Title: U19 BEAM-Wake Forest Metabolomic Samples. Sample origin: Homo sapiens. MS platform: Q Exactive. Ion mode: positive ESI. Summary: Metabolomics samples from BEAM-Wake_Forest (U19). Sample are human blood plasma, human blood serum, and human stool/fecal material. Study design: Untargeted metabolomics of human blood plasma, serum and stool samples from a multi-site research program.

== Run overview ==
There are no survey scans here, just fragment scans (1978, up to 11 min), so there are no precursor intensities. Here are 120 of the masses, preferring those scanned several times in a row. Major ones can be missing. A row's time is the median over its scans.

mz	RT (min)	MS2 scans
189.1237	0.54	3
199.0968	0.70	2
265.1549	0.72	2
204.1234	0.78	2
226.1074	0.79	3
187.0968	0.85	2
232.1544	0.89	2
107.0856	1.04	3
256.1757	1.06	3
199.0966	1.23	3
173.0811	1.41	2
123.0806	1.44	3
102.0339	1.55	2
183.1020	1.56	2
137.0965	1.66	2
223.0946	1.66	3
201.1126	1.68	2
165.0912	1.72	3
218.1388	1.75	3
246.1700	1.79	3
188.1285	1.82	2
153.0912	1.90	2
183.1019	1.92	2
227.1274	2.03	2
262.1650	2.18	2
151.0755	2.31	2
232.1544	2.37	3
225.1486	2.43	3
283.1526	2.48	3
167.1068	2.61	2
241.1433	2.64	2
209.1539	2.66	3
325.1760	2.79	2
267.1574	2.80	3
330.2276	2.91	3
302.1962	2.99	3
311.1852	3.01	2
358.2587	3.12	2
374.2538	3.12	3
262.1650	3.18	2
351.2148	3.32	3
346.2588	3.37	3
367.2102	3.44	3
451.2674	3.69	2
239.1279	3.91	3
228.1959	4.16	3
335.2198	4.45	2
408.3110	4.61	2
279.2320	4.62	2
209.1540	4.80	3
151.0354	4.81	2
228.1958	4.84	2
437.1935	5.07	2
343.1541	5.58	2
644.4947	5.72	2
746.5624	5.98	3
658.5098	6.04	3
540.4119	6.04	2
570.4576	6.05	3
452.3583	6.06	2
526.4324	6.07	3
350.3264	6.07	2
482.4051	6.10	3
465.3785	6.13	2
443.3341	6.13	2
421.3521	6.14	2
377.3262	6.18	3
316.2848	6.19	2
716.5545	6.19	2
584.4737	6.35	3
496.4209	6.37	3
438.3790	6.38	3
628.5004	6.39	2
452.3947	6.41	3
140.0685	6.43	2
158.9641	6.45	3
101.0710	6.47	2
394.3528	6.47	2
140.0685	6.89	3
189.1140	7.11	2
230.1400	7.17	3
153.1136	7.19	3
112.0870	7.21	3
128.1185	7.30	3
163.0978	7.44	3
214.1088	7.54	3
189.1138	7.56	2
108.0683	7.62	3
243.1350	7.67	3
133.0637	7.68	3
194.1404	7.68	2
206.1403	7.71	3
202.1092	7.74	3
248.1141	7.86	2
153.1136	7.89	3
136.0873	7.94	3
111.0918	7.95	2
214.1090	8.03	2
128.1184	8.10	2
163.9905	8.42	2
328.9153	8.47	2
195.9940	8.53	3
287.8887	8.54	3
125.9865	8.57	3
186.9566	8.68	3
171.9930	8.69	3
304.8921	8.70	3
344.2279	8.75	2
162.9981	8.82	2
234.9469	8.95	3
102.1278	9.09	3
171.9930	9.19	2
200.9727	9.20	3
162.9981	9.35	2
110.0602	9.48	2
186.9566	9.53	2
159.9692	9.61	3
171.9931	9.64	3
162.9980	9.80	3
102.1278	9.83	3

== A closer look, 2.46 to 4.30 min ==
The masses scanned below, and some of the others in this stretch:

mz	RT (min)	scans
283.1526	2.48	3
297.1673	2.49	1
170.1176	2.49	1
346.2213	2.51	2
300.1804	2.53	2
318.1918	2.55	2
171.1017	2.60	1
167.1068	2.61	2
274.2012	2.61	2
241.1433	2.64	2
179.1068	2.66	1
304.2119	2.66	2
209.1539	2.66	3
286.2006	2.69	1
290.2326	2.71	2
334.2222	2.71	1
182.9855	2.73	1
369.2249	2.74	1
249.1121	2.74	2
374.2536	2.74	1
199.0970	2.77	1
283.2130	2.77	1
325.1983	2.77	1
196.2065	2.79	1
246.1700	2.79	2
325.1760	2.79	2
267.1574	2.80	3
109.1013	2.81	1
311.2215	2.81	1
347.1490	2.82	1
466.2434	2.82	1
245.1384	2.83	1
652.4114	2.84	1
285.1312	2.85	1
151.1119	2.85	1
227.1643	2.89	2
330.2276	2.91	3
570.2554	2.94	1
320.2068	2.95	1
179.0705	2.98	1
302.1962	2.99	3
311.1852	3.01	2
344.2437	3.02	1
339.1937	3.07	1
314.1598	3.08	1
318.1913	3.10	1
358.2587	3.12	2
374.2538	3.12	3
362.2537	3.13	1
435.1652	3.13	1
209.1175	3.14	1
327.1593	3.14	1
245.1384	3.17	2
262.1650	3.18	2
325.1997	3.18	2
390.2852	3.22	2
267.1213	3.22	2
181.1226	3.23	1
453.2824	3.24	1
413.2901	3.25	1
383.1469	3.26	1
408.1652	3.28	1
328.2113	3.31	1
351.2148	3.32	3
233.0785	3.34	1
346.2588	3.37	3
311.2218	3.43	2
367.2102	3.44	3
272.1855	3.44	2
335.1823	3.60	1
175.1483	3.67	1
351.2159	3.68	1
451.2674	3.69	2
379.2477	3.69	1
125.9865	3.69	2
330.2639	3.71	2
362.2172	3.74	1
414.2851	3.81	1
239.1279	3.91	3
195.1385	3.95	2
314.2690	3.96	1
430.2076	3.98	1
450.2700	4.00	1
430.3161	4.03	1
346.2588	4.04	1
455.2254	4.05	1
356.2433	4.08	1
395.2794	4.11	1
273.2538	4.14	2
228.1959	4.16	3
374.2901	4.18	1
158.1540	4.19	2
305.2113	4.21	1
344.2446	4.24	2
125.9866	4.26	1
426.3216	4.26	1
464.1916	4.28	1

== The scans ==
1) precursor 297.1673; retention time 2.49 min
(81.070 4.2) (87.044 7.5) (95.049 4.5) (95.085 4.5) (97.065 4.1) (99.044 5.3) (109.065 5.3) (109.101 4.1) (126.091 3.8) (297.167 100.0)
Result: By mass alone: 126.091 C7H12NO+, 109.101 C8H13+, 99.044 C5H7O2+, 97.065 C6H9O+, 95.085 C7H11+, 95.049 C6H7O+, 87.044 C4H7O2+, 81.070 C6H9+.

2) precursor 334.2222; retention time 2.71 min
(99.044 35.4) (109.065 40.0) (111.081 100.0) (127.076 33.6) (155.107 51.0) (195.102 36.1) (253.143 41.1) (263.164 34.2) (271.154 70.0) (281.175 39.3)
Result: Ion formula probably C16H32NO6+.
Peaks:
  99.044 = C5H7O2+
  109.065 = C7H9O+
  111.081 = C7H11O+
  127.076 = C7H11O2+
  155.107 = C9H15O2+ (C7H17NO4 lost)
  253.143 = C14H21O4+
  263.164 = C16H23O3+
  271.154 = C14H23O5+
  281.175 = C16H25O4+ (2 H2O + NH3 lost)

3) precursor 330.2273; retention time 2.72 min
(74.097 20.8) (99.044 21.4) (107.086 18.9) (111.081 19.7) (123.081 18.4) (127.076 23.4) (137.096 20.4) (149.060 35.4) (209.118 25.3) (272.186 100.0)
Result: Ion formula probably C17H32NO5+. This scan alone may not settle the call.
Peaks:
  99.044 = C5H7O2+
  107.086 = C8H11+
  111.081 = C7H11O+
  123.081 = C8H11O+
  127.076 = C7H11O2+
  137.096 = C9H13O+ (C8H19NO4 lost)
  149.060 = C9H9O2+
  272.186 = C14H26NO4+ (C3H6O lost)

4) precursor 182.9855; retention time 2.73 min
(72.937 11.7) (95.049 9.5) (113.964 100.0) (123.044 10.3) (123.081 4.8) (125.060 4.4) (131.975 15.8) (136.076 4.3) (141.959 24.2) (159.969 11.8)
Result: Likely inorganic or metal-containing ion.

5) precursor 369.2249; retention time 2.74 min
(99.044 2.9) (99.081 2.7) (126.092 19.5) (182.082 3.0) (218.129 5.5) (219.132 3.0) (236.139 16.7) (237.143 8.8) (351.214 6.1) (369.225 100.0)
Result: By mass alone: 126.092 C7H12NO+, 99.081 C6H11O+, 99.044 C5H7O2+.

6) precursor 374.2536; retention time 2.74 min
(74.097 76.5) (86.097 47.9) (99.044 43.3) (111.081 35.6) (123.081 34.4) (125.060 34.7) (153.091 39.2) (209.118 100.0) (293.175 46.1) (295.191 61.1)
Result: Ion formula probably C19H36NO6+. This scan alone may not settle the call.
Peaks:
  99.044 = C5H7O2+
  111.081 = C7H11O+
  123.081 = C8H11O+
  125.060 = C7H9O2+
  153.091 = C9H13O2+
  293.175 = C17H25O4+
  295.191 = C17H27O4+

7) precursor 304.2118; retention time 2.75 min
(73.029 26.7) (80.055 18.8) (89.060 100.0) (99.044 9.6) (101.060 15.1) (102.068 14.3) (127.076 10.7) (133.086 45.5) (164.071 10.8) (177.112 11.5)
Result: Ion formula probably C15H30NO5+.
Peaks:
  73.029 = C3H5O2+
  89.060 = C4H9O2+
  99.044 = C5H7O2+
  101.060 = C5H9O2+
  127.076 = C7H11O2+ (C8H19NO3 lost)
  133.086 = C6H13O3+ (C9H17NO2 lost)
  164.071 = C9H10NO2+
  177.112 = C8H17O4+ (C7H13NO lost)

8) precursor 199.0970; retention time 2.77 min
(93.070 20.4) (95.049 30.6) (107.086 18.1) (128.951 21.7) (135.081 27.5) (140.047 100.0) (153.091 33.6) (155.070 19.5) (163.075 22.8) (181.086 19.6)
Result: Neutral losses: H2O to 181.086, 2 H2O to 163.075, CH2O2 to 153.091, CH2O2 + H2O to 135.081. Tentative formulas, best first: C10H15O4+, score 0.85. Top candidate: [M+H]+ of C10H14O4. Assuming C10H15O4+: fragments: 181.086 C10H13O3+, 163.075 C10H11O2+, 155.070 C8H11O3+, 153.091 C9H13O2+, 135.081 C9H11O+, 107.086 C8H11+, 95.049 C6H7O+, 93.070 C7H9+. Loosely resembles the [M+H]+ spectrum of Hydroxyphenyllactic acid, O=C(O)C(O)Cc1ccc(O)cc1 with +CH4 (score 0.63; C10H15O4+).

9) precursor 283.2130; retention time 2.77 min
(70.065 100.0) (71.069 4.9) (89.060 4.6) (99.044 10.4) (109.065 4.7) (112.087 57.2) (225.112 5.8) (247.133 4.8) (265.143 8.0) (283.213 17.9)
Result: By mass alone: 112.087 C5H10N3+, 70.065 C4H8N+. Tentative formulas, best first: C14H27N4O2+, score 0.29.

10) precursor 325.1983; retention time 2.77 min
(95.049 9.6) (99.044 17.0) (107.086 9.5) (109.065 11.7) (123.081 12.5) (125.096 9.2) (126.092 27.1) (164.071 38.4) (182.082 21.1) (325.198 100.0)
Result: Ion formula probably C16H30NaO5+. This ion alone may not settle the call.
Peaks:
  95.049 = C6H7O+
  99.044 = C5H7O2+
  107.086 = C8H11+
  109.065 = C7H9O+
  123.081 = C8H11O+
  125.096 = C8H13O+
  325.198 = C16H30NaO5+ (precursor)

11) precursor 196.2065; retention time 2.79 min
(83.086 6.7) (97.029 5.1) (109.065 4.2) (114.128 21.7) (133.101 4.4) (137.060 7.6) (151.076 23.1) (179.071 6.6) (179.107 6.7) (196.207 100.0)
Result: Ion formula probably C13H26N+.

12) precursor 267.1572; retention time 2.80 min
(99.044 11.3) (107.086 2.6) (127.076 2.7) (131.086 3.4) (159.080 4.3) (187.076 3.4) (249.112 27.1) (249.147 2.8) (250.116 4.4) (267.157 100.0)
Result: Ion formula probably C13H24NaO4+. This ion alone may not settle the call.

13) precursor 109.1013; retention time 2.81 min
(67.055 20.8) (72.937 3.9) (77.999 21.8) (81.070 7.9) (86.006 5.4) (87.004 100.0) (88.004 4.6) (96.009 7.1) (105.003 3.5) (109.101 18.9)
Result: The ion is C8H13+. This scan alone may not settle the call. Much of the strong signal is not assigned to this ion.

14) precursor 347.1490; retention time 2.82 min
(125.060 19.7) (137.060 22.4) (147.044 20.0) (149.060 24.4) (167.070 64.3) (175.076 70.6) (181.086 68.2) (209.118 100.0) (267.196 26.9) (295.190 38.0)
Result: C19H23O6+; most likely C19H22O6 as [M+H]+. No structure assigned.
Peaks:
  125.060 = C7H9O2+
  137.060 = C8H9O2+
  147.044 = C9H7O2+
  149.060 = C9H9O2+ (C10H14O4 lost)
  167.070 = C9H11O3+ (C10H12O3 lost)
  175.076 = C11H11O2+ (C8H12O4 lost)
  181.086 = C10H13O3+ (C9H10O3 lost)
  209.118 = C12H17O3+ (C7H6O3 lost)

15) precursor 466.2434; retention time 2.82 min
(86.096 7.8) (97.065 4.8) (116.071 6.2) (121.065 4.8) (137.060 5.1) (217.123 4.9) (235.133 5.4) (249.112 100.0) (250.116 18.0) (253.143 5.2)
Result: C24H36NO8+; most likely C24H32O8 as [M+NH4]+. No structure assigned.
Peaks:
  97.065 = C6H9O+
  121.065 = C8H9O+
  137.060 = C8H9O2+
  217.123 = C14H17O2+
  235.133 = C14H19O3+
  249.112 = C14H17O4+
  253.143 = C14H21O4+

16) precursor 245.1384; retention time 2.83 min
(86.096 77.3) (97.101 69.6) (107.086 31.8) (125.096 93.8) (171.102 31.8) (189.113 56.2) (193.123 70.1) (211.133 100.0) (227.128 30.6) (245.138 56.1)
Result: Neutral losses: H2O to 227.128. By mass alone: 171.102 C9H15O3+, 125.096 C8H13O+, 107.086 C8H11+, 97.101 C7H13+, 86.096 C5H12N+.

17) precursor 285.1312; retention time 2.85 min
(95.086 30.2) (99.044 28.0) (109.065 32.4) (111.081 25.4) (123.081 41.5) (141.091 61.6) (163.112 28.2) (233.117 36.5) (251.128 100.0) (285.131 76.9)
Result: Ion formula probably C12H22NaO6+. This ion alone may not settle the call.
Peaks:
  95.086 = C7H11+ (C5H11NaO6 lost)
  99.044 = C5H7O2+ (C7H15NaO4 lost)
  109.065 = C7H9O+
  111.081 = C7H11O+ (C5H11NaO5 lost)
  123.081 = C8H11O+
  141.091 = C8H13O2+ (C4H9NaO4 lost)
  163.112 = C11H15O+
  285.131 = C12H22NaO6+ (precursor)

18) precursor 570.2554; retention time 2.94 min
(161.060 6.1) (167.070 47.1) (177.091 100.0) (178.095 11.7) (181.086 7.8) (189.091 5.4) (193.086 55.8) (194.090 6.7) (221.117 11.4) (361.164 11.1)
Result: C27H40NO12+; most likely C27H36O12 as [M+NH4]+. No structure assigned.
Peaks:
  161.060 = C10H9O2+
  167.070 = C9H11O3+
  177.091 = C11H13O2+
  181.086 = C10H13O3+
  189.091 = C12H13O2+
  193.086 = C11H13O3+
  221.117 = C13H17O3+
  361.164 = C20H25O6+

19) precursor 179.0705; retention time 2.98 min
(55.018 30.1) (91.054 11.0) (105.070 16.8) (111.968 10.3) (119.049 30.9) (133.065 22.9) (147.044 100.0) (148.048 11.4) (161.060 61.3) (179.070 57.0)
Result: Tentative: Coniferyl aldehyde (C10H10O3, [M+H]+), COc1cc(C=CC=O)ccc1O, or a close isomer.
Peaks:
  55.018 = C3H3O+ (C7H8O2 lost)
  91.054 = C7H7+ (C3H4O3 lost)
  105.070 = C8H9+ (C2H2O3 lost)
  119.049 = C8H7O+ (C2H4O2 lost)
  133.065 = C9H9O+ (CH2O2 lost)
  147.044 = C9H7O2+ (CH4O lost)
  161.060 = C10H9O2+ (H2O lost)
  179.070 = C10H11O3+ (precursor)

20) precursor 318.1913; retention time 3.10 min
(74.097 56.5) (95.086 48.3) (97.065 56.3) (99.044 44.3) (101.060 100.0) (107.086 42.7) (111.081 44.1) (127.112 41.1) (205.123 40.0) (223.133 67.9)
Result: The ion is C15H28NO6+.
Peaks:
  95.086 = C7H11+
  97.065 = C6H9O+
  99.044 = C5H7O2+
  101.060 = C5H9O2+
  107.086 = C8H11+
  111.081 = C7H11O+
  127.112 = C8H15O+ (C7H13NO5 lost)
  205.123 = C13H17O2+
  223.133 = C13H19O3+

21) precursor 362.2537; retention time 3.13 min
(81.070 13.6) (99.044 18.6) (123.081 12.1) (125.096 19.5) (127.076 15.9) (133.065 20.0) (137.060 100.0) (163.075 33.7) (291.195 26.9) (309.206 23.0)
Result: The ion is C18H36NO6+.
Peaks:
  81.070 = C6H9+
  99.044 = C5H7O2+
  123.081 = C8H11O+
  125.096 = C8H13O+
  127.076 = C7H11O2+
  133.065 = C9H9O+
  137.060 = C8H9O2+
  163.075 = C10H11O2+
  291.195 = C18H27O3+
  309.206 = C18H29O4+ (2 H2O + NH3 lost)

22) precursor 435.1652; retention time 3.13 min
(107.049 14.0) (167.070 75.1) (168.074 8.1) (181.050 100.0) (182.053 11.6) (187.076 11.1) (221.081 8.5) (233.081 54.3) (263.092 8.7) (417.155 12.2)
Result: C22H27O9+; most likely C22H26O9 as [M+H]+. No structure assigned. Likely class: Furanoid lignans.
Peaks:
  107.049 = C7H7O+
  167.070 = C9H11O3+
  181.050 = C9H9O4+
  187.076 = C12H11O2+
  221.081 = C12H13O4+
  233.081 = C13H13O4+
  263.092 = C14H15O5+ (C8H12O4 lost)
  417.155 = C22H25O8+ (H2O lost)
Structure candidates for C22H26O9 [M+H]+, most likely first:
  45% Ciwujiatone, COc1cc(C(=O)C2COC(c3cc(OC)c(O)c(OC)c3)C2CO)cc(OC)c1O
  3% COc1cc(C2OCC3C2COC3(O)c2cc(OC)c(O)c(OC)c2)cc(OC)c1O (in silico)
  52% other

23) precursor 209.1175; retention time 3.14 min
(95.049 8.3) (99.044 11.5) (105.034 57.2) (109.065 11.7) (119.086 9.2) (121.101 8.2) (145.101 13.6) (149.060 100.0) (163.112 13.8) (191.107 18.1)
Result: The ion is C12H17O3+.
Peaks:
  95.049 = C6H7O+ (C6H10O2 lost)
  99.044 = C5H7O2+ (C7H10O lost)
  105.034 = C7H5O+ (C5H12O2 lost)
  109.065 = C7H9O+ (C5H8O2 lost)
  119.086 = C9H11+ (C3H6O3 lost)
  121.101 = C9H13+ (C3H4O3 lost)
  145.101 = C11H13+ (CH2O2 + H2O lost)
  149.060 = C9H9O2+ (C3H8O lost)
  163.112 = C11H15O+ (CH2O2 lost)
  191.107 = C12H15O2+ (H2O lost)

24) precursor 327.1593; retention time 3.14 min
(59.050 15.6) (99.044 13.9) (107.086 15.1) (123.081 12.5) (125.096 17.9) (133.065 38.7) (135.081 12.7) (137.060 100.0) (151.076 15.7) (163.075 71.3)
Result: The ion is C20H23O4+.
Peaks:
  59.050 = C3H7O+
  99.044 = C5H7O2+
  107.086 = C8H11+
  123.081 = C8H11O+
  125.096 = C8H13O+
  133.065 = C9H9O+ (C11H14O3 lost)
  135.081 = C9H11O+ (C11H12O3 lost)
  137.060 = C8H9O2+ (C12H14O2 lost)
  151.076 = C9H11O2+ (C11H12O2 lost)
  163.075 = C10H11O2+ (C10H12O2 lost)

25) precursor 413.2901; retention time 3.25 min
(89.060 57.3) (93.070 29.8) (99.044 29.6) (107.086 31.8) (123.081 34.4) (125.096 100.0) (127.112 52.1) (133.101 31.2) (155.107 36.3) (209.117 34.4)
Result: Ion formula probably C23H41O6+.
Peaks:
  93.070 = C7H9+
  99.044 = C5H7O2+
  107.086 = C8H11+
  123.081 = C8H11O+
  125.096 = C8H13O+
  127.112 = C8H15O+
  133.101 = C10H13+
  155.107 = C9H15O2+
  209.117 = C12H17O3+

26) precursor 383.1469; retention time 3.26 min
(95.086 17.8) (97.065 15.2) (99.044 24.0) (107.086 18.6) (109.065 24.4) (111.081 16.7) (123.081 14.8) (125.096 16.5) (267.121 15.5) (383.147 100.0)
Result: Ion formula probably C20H24NaO6+.
Peaks:
  95.086 = C7H11+
  97.065 = C6H9O+
  99.044 = C5H7O2+
  107.086 = C8H11+
  109.065 = C7H9O+
  111.081 = C7H11O+
  123.081 = C8H11O+
  125.096 = C8H13O+
  267.121 = C12H20NaO5+ (C8H4O lost)
  383.147 = C20H24NaO6+ (precursor)
Structure candidates for C20H24O6 [M+Na]+, most likely first:
  22% Triptolide, CC(C)C12OC1C1OC13C1(C)CCC4=C(COC4=O)C1CC1OC13C2O
  78% other

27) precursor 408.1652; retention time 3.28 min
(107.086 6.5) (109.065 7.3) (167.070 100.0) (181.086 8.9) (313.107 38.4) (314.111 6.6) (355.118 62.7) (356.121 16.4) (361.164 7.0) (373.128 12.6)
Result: C20H26NO8+; most likely C20H22O8 as [M+NH4]+. No structure assigned.
Peaks:
  107.086 = C8H11+
  109.065 = C7H9O+
  167.070 = C9H11O3+
  181.086 = C10H13O3+
  313.107 = C18H17O5+
  355.118 = C20H19O6+ (2 H2O + NH3 lost)
  373.128 = C20H21O7+ (H2O + NH3 lost)

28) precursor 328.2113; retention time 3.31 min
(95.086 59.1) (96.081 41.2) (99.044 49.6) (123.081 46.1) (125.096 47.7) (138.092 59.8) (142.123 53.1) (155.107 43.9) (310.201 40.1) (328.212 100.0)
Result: The ion is C17H30NO5+. This ion alone may not settle the call.
Peaks:
  95.086 = C7H11+
  96.081 = C6H10N+
  99.044 = C5H7O2+
  123.081 = C8H11O+
  125.096 = C8H13O+
  138.092 = C8H12NO+ (C9H18O4 lost)
  142.123 = C8H16NO+ (C9H14O4 lost)
  155.107 = C9H15O2+ (C8H15NO3 lost)
  310.201 = C17H28NO4+ (H2O lost)
  328.212 = C17H30NO5+ (precursor)

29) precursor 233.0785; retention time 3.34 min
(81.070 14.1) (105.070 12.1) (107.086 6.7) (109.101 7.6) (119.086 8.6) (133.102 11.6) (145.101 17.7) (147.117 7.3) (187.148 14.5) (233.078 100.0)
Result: C11H14NaO4+; most likely C11H14O4 as [M+Na]+. No structure assigned.
Peaks:
  81.070 = C6H9+ (C5H5NaO4 lost)
  105.070 = C8H9+ (C3H5NaO4 lost)
  107.086 = C8H11+ (C3H3NaO4 lost)
  109.101 = C8H13+ (C3HNaO4 lost)
  119.086 = C9H11+ (C2H3NaO4 lost)
  233.078 = C11H14NaO4+ (precursor)

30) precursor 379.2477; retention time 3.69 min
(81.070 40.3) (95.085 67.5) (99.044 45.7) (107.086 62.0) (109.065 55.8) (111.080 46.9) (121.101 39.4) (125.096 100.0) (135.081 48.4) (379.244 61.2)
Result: C22H35O5+; most likely C22H34O5 as [M+H]+. No structure assigned.
Peaks:
  81.070 = C6H9+
  95.085 = C7H11+
  99.044 = C5H7O2+
  107.086 = C8H11+
  109.065 = C7H9O+
  111.080 = C7H11O+
  121.101 = C9H13+
  125.096 = C8H13O+
  135.081 = C9H11O+
  379.244 = C22H35O5+ (precursor)

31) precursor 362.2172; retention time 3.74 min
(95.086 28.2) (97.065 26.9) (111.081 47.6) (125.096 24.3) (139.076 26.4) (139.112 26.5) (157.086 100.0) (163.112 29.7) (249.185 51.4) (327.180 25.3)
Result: C17H32NO7+; most likely C17H28O7 as [M+NH4]+. No structure assigned.
Peaks:
  95.086 = C7H11+
  97.065 = C6H9O+
  111.081 = C7H11O+
  125.096 = C8H13O+
  139.076 = C8H11O2+
  139.112 = C9H15O+
  157.086 = C8H13O3+
  163.112 = C11H15O+
  249.185 = C16H25O2+
  327.180 = C17H27O6+ (H2O + NH3 lost)
Structure candidates for C17H28O7 [M+NH4]+, most likely first:
  28% Monic acid A, CC(=CC(=O)O)CC1OCC(CC2OC2C(C)C(C)O)C(O)C1O
  72% other

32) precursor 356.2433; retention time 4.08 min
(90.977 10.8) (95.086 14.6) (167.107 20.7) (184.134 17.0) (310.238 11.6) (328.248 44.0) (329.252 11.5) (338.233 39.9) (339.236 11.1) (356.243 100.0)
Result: The ion is C19H34NO5+.
Peaks:
  95.086 = C7H11+
  167.107 = C10H15O2+ (C9H19NO3 lost)
  184.134 = C10H18NO2+ (C9H16O3 lost)
  310.238 = C18H32NO3+ (CH2O2 lost)
  328.248 = C18H34NO4+ (CO lost)
  338.233 = C19H32NO4+ (H2O lost)
  356.243 = C19H34NO5+ (precursor)

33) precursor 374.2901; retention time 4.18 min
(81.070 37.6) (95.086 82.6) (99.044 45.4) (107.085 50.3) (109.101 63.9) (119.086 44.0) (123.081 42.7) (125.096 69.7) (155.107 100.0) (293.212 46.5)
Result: The ion is C20H40NO5+.
Peaks:
  81.070 = C6H9+
  95.086 = C7H11+
  99.044 = C5H7O2+
  107.085 = C8H11+
  109.101 = C8H13+
  119.086 = C9H11+
  123.081 = C8H11O+
  125.096 = C8H13O+
  155.107 = C9H15O2+
  293.212 = C18H29O3+

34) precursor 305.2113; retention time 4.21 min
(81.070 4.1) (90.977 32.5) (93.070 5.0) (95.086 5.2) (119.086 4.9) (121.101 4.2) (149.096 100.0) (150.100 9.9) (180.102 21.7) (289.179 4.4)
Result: C19H29O3+; most likely C19H28O3 as [M+H]+. No structure assigned.
Peaks:
  81.070 = C6H9+
  93.070 = C7H9+
  95.086 = C7H11+
  119.086 = C9H11+ (C10H18O3 lost)
  121.101 = C9H13+ (C10H16O3 lost)
  149.096 = C10H13O+ (C9H16O2 lost)
  289.179 = C18H25O3+ (CH4 lost)
Structure candidates for C19H28O3 [M+H]+, most likely first:
  15% Cc1cc(C)c2c(c1C)OC(C)(CCCC(C)C(=O)O)CC2 (in silico)
  85% other

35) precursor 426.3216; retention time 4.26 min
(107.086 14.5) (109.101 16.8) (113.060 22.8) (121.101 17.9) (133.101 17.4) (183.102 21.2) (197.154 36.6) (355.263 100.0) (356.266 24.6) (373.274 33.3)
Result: The ion is C24H44NO5+.
Peaks:
  107.086 = C8H11+
  109.101 = C8H13+
  113.060 = C6H9O2+
  121.101 = C9H13+
  133.101 = C10H13+
  183.102 = C10H15O3+
  197.154 = C12H21O2+
  355.263 = C24H35O2+
  373.274 = C24H37O3+ (2 H2O + NH3 lost)

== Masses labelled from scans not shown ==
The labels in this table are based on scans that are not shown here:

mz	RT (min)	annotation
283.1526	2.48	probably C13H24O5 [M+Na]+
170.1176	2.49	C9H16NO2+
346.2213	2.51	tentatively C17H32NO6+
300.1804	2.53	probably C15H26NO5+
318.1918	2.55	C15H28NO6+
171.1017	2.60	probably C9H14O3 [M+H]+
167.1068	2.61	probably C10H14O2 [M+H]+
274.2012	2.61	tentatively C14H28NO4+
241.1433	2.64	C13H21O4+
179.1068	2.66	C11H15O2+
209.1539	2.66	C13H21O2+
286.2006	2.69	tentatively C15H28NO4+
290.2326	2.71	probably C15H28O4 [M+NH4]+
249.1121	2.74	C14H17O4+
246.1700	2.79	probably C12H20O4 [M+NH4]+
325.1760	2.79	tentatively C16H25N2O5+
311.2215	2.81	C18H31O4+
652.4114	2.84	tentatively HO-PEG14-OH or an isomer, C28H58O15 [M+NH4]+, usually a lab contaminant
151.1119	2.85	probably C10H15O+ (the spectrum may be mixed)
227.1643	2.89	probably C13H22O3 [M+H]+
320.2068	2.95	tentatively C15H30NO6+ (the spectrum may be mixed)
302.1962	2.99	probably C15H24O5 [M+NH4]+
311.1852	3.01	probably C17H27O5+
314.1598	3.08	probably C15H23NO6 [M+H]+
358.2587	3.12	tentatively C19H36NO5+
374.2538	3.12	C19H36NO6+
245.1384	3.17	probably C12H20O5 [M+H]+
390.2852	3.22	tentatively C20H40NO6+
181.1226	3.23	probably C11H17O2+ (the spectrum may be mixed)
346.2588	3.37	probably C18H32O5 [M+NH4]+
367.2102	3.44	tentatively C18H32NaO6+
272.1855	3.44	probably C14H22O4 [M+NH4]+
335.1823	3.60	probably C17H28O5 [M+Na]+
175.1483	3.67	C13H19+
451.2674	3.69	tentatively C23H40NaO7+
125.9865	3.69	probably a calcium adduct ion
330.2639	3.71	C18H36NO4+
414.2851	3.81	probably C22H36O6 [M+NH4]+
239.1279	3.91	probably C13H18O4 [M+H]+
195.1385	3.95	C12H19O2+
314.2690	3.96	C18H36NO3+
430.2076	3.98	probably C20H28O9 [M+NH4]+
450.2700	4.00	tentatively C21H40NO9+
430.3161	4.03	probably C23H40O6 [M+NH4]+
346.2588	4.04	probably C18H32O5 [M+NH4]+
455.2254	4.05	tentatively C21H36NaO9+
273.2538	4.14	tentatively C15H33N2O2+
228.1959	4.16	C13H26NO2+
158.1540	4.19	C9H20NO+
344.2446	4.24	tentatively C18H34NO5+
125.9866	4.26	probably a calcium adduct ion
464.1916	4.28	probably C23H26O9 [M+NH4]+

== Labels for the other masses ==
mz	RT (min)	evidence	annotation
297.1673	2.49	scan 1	unassigned
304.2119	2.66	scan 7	tentatively C15H30NO5+
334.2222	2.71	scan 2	tentatively C16H32NO6+
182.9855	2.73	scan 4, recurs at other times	probably an inorganic or metal-containing ion (perhaps background, or a peak's tail)
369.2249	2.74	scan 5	unassigned
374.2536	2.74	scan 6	tentatively C19H36NO6+
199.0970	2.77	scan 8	unassigned
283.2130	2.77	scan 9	unassigned
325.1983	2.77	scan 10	tentatively C16H30NaO5+
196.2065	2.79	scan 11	tentatively C13H26N+
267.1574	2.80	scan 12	tentatively C13H24NaO4+
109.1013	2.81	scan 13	probably C8H13+ (the spectrum may be mixed)
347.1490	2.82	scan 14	probably C19H22O6 [M+H]+
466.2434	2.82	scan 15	probably C24H32O8 [M+NH4]+
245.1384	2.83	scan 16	unassigned
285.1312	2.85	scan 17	tentatively C12H22NaO6+
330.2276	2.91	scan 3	tentatively C17H32NO5+
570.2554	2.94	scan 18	probably C27H36O12 [M+NH4]+
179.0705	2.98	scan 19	tentatively Coniferyl aldehyde or an isomer, C10H10O3 [M+H]+
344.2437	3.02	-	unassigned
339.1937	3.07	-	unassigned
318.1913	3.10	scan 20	C15H28NO6+
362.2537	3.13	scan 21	C18H36NO6+
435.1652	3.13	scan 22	probably C22H26O9 [M+H]+
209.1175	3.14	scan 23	C12H17O3+
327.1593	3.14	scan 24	C20H23O4+
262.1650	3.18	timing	probably [M+NH4]+ of the molecule that gives 245.1384 (C12H20O5)
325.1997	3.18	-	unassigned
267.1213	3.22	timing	probably [M+Na]+ of the molecule that gives 245.1384 (C12H20O5)
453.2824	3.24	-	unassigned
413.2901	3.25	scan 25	tentatively C23H41O6+
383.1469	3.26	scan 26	tentatively C20H24NaO6+
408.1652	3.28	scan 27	probably C20H22O8 [M+NH4]+
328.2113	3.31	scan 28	probably C17H30NO5+
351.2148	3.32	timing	probably [M+Na]+ of the molecule that gives 346.2588 (C18H32O5)
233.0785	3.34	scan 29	probably C11H14O4 [M+Na]+
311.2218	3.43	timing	probably [M+H-H2O]+ of the molecule that gives 346.2588 (C18H32O5)
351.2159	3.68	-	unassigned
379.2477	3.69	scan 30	probably C22H34O5 [M+H]+
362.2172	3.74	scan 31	probably C17H28O7 [M+NH4]+
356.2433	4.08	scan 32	C19H34NO5+
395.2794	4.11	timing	probably [M+H-H2O]+ of the molecule that gives 430.3161 (C23H40O6)
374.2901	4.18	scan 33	C20H40NO5+
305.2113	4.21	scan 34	probably C19H28O3 [M+H]+
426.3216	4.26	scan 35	C24H44NO5+

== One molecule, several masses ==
- At 3.17 min, 3 masses probably come from one molecule, C12H20O5: 245.1384 [M+H]+, 267.1213 [M+Na]+ and 262.1650 [M+NH4]+.
- At 3.37 min, 3 masses probably come from one molecule, C18H32O5: 346.2588 [M+NH4]+, 351.2148 [M+Na]+ and 311.2218 [M+H-H2O]+.
- At 4.03 min, 2 masses probably come from one molecule, C23H40O6: 430.3161 [M+NH4]+ and 395.2794 [M+H-H2O]+.